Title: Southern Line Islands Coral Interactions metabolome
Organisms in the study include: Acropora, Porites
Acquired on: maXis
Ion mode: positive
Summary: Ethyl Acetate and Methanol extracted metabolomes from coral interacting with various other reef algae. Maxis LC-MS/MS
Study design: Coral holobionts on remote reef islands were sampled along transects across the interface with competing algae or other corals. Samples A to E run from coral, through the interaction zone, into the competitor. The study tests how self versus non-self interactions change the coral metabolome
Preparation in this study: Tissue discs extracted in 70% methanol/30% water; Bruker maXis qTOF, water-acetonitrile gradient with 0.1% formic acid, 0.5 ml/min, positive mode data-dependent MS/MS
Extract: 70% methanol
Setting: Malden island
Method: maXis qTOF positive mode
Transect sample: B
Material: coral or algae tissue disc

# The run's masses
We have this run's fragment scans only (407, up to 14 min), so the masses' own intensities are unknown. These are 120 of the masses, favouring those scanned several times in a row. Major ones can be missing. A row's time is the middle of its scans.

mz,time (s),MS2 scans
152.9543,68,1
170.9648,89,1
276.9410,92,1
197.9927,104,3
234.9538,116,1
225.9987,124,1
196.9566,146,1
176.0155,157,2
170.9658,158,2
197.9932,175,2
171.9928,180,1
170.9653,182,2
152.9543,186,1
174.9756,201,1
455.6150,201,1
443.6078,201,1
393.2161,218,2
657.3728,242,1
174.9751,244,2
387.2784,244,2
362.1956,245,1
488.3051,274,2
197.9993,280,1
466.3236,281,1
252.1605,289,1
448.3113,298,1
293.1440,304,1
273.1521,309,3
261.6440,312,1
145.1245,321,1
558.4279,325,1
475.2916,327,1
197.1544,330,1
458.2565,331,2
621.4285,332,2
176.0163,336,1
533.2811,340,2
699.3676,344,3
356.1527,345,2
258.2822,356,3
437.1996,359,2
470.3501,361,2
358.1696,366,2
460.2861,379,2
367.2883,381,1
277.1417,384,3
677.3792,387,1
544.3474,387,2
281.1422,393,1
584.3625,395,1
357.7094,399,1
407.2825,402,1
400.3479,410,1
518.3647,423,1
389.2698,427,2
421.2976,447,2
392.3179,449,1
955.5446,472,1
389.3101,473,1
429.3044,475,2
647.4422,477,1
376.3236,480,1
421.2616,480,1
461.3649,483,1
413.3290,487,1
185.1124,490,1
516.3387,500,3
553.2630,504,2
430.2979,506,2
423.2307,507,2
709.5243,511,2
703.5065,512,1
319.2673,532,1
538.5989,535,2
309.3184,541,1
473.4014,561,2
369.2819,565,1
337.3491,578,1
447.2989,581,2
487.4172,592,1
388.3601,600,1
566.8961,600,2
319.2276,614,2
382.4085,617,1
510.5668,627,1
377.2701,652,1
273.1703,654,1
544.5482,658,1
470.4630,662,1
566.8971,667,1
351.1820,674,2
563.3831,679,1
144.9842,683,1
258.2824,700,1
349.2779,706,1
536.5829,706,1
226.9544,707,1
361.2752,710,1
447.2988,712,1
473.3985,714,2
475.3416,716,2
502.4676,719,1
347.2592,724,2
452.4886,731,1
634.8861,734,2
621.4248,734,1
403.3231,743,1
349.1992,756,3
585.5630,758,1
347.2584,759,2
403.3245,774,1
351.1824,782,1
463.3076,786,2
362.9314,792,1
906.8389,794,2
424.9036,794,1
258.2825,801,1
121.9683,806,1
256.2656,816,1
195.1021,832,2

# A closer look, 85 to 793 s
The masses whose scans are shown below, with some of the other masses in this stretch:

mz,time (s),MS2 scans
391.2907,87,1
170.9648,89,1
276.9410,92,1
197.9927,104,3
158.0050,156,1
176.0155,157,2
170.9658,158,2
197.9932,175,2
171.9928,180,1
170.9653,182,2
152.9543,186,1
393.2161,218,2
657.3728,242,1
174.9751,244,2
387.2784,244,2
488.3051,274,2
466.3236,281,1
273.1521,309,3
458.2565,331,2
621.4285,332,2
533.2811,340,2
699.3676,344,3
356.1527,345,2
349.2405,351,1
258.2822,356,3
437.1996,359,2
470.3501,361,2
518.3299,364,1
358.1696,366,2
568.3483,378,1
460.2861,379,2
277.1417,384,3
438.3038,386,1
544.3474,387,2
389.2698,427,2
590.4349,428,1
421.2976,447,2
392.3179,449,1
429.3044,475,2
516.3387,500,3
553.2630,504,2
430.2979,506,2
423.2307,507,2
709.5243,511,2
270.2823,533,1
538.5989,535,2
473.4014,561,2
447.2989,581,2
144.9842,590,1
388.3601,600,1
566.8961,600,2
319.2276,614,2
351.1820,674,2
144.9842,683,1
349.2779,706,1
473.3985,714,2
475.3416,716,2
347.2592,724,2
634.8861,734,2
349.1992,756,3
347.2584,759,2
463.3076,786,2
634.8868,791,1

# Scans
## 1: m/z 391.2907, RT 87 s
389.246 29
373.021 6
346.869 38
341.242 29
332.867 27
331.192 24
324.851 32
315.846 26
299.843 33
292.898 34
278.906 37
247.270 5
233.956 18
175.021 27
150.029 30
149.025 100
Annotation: Ion formula probably C24H39O4+. A better scan would help confirm this. Some main peaks are unassigned, so the spectrum may be mixed.

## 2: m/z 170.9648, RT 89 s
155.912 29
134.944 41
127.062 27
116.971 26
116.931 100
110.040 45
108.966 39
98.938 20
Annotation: Reads as inorganic or metal-containing ion. A better scan would help confirm this.

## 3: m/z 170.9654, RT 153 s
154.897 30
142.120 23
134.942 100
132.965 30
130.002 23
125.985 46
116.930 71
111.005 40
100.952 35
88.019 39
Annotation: Reads as inorganic or metal-containing ion. A better scan would help confirm this.

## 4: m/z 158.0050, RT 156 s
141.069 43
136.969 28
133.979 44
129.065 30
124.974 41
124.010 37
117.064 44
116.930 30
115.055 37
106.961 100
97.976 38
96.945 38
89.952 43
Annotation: Reads as inorganic or metal-containing ion. A better scan would help confirm this.

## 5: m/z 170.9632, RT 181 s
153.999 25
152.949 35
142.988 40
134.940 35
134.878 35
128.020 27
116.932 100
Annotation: Reads as inorganic or metal-containing ion.

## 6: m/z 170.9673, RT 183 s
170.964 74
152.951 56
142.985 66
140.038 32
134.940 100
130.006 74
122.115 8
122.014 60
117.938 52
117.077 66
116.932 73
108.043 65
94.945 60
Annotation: Reads as inorganic or metal-containing ion. A better scan would help confirm this.

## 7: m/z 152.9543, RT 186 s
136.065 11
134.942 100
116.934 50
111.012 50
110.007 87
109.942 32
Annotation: Ion formula probably C3H6BrO2+. Some main peaks are unassigned, so the spectrum may be mixed.

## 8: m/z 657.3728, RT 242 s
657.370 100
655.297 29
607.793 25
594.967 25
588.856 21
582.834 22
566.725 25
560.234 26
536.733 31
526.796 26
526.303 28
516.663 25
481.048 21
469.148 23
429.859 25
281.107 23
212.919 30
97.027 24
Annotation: Ion formula probably C28H58NaO15+. This ion alone may not settle the call. Some main peaks are unassigned, so the spectrum may be mixed.

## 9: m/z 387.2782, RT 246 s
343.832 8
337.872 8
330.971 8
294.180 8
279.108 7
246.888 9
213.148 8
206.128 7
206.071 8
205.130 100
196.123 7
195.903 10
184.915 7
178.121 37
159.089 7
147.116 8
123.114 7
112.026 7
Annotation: Ion formula probably C20H36N4NaO2+. A better scan would help confirm this.
Annotated peaks:
205.130 C10H18N2NaO+ (loss of C10H18N2O)

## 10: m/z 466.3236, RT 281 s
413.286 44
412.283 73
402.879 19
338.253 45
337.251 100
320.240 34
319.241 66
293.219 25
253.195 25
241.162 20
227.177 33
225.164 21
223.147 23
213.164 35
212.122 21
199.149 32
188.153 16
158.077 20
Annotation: [M+H]+ of C26H43NO6; probably glycocholic acid, CC(CCC(=O)NCC(=O)O)C1CCC2C3C(O)CC4CC(O)CCC4(C)C3CC(O)C12C or a near isomer. A better scan would help confirm this.
Annotated peaks:
199.149 C15H19+
213.164 C16H21+
223.147 C17H19+
225.164 C17H21+
227.177 C17H23+
253.195 C19H25+
319.241 C24H31+
337.251 C24H33O+
412.283 C26H38NO3+ (loss of 3 H2O)
413.286 C23H41O6+ (loss of C3H3N)
Chance of each structure for C26H43NO6 [M+H]+:
glycocholic acid, CC(CCC(=O)NCC(=O)O)C1CCC2C3C(O)CC4CC(O)CCC4(C)C3CC(O)C12C (0.05)
CC(CCC(=O)NCC(=O)O)C1CCC2C3CC(O)C4(O)CC(O)CCC4(C)C3CCC12C (0.03)
CC(CCC(=O)NCC(=O)O)C1CCC2C3(O)CCC4CC(O)CCC4(C)C3CC(O)C12C (0.03)
none of these (0.89)

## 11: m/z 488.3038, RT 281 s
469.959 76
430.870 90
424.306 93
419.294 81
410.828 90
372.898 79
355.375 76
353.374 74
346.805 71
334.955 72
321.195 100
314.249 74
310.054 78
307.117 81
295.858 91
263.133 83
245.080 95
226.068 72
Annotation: Ion formula probably C26H43NNaO6+. This ion alone may not settle the call.

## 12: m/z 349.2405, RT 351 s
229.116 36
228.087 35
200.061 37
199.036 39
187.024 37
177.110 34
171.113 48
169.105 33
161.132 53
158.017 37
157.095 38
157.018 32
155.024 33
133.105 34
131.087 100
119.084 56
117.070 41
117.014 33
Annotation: Ion formula probably C21H33O4+. Some main peaks are unassigned, so the spectrum may be mixed.

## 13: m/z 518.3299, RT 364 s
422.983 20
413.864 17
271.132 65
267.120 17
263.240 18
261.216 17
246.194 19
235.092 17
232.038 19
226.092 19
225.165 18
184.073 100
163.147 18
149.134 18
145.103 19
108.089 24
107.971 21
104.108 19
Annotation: Ion formula probably C26H49NO7P+. A better scan would help confirm this.
Annotated peaks:
104.108 C5H14NO+
149.134 C11H17+
163.147 C12H19+
184.073 C5H15NO4P+
225.165 C17H21+

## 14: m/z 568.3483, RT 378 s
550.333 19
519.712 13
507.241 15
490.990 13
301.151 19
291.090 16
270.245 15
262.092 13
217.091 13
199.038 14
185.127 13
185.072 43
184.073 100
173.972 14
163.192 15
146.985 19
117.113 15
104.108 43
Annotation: Tentatively the lipid LPC 22:6 (C30H50NO7P, [M+H]+). A better scan would help confirm this.
Annotated peaks:
104.108 C5H14NO+
146.985 C4H4O4P+
184.073 C5H15NO4P+
270.245 C16H32NO2+
550.333 C30H49NO6P+ (loss of H2O)

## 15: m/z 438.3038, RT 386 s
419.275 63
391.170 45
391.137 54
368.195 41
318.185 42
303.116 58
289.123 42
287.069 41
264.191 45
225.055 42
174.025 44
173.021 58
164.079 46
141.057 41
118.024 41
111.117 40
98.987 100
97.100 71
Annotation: Ion formula probably C21H45NO6P+. A better scan would help confirm this.

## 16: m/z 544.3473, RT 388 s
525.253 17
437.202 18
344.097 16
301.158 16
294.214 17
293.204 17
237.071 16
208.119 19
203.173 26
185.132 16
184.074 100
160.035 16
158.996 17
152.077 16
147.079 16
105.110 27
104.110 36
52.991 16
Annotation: Ion formula probably C28H51NO7P+. A better scan would help confirm this.

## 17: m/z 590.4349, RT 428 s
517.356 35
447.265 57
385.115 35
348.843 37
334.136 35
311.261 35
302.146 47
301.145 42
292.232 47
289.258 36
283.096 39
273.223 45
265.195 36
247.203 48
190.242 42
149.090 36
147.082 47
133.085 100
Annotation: Ion formula probably C31H60NO9+. A better scan would help confirm this.
Annotated peaks:
147.082 C10H11O+
247.203 C17H27O+
265.195 C20H25+
273.223 C19H29O+
301.145 C18H21O4+
302.146 C10H24NO9+

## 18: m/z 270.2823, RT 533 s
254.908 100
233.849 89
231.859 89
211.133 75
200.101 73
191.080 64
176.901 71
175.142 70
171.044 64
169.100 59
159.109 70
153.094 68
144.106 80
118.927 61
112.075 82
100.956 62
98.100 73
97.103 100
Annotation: Ion formula probably C17H36NO+. A better scan would help confirm this. Some main peaks are unassigned, so the spectrum may be mixed.

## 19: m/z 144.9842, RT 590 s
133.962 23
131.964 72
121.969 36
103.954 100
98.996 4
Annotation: Reads as inorganic or metal-containing ion.

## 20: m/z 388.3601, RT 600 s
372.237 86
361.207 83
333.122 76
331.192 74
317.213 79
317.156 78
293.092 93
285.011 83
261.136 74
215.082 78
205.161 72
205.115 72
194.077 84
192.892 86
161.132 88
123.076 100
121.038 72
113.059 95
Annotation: Ion formula probably C24H47NNaO+. This ion alone may not settle the call. Some main peaks are unassigned, so the spectrum may be mixed.

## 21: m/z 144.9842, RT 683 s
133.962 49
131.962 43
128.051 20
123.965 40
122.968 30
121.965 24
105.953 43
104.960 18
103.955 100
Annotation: Ion formula probably C5H2N2NaS+. This spectrum alone may not be enough to confirm it. Some main peaks are unassigned, so the spectrum may be mixed.

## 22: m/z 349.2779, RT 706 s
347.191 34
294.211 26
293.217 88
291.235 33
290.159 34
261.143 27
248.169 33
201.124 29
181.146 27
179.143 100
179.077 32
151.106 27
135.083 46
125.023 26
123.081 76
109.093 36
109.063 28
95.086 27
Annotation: Ion formula probably C22H37O3+. A better scan would help confirm this. Some main peaks are unassigned, so the spectrum may be mixed.

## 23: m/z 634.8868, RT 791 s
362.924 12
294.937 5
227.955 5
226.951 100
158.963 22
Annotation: Reads as inorganic or metal-containing ion.

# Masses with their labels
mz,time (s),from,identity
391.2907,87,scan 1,tentatively C24H39O4+ (the spectrum may be mixed)
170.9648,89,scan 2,probably an inorganic or metal-containing ion
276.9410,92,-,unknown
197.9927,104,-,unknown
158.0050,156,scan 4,probably an inorganic or metal-containing ion
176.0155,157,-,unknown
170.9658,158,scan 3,probably an inorganic or metal-containing ion
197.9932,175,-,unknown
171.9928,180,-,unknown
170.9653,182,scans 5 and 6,probably an inorganic or metal-containing ion
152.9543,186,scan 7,tentatively C3H6BrO2+ (the spectrum may be mixed)
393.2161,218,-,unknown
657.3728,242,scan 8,tentatively C28H58NaO15+ (the spectrum may be mixed)
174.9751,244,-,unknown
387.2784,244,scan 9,tentatively C20H36N4NaO2+
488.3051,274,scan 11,tentatively C26H43NNaO6+
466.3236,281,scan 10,"likely glycocholic acid or an isomer, C26H43NO6 [M+H]+"
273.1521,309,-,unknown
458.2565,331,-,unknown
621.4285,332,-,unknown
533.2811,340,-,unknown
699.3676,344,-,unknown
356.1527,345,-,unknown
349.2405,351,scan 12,tentatively C21H33O4+ (the spectrum may be mixed)
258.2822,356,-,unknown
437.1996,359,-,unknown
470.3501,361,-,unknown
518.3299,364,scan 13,tentatively C26H49NO7P+
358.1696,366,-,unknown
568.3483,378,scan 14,"tentatively LPC 22:6, C30H50NO7P [M+H]+"
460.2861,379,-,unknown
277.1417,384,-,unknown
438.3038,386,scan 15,tentatively C21H45NO6P+
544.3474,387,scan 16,tentatively C28H51NO7P+
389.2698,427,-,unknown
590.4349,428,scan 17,tentatively C31H60NO9+
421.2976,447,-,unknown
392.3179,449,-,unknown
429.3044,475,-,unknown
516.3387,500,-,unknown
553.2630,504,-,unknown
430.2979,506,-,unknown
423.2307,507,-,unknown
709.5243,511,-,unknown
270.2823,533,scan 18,tentatively C17H36NO+ (the spectrum may be mixed)
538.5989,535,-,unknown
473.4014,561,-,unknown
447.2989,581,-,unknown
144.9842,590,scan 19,probably an inorganic or metal-containing ion
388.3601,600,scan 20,tentatively C24H47NNaO+ (the spectrum may be mixed)
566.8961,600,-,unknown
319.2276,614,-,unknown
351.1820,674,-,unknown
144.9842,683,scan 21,tentatively C5H2N2NaS+ (the spectrum may be mixed)
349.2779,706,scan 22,tentatively C22H37O3+ (the spectrum may be mixed)
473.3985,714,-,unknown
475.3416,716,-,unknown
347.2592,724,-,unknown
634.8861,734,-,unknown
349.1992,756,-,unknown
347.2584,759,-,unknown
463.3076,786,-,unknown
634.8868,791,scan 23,probably an inorganic or metal-containing ion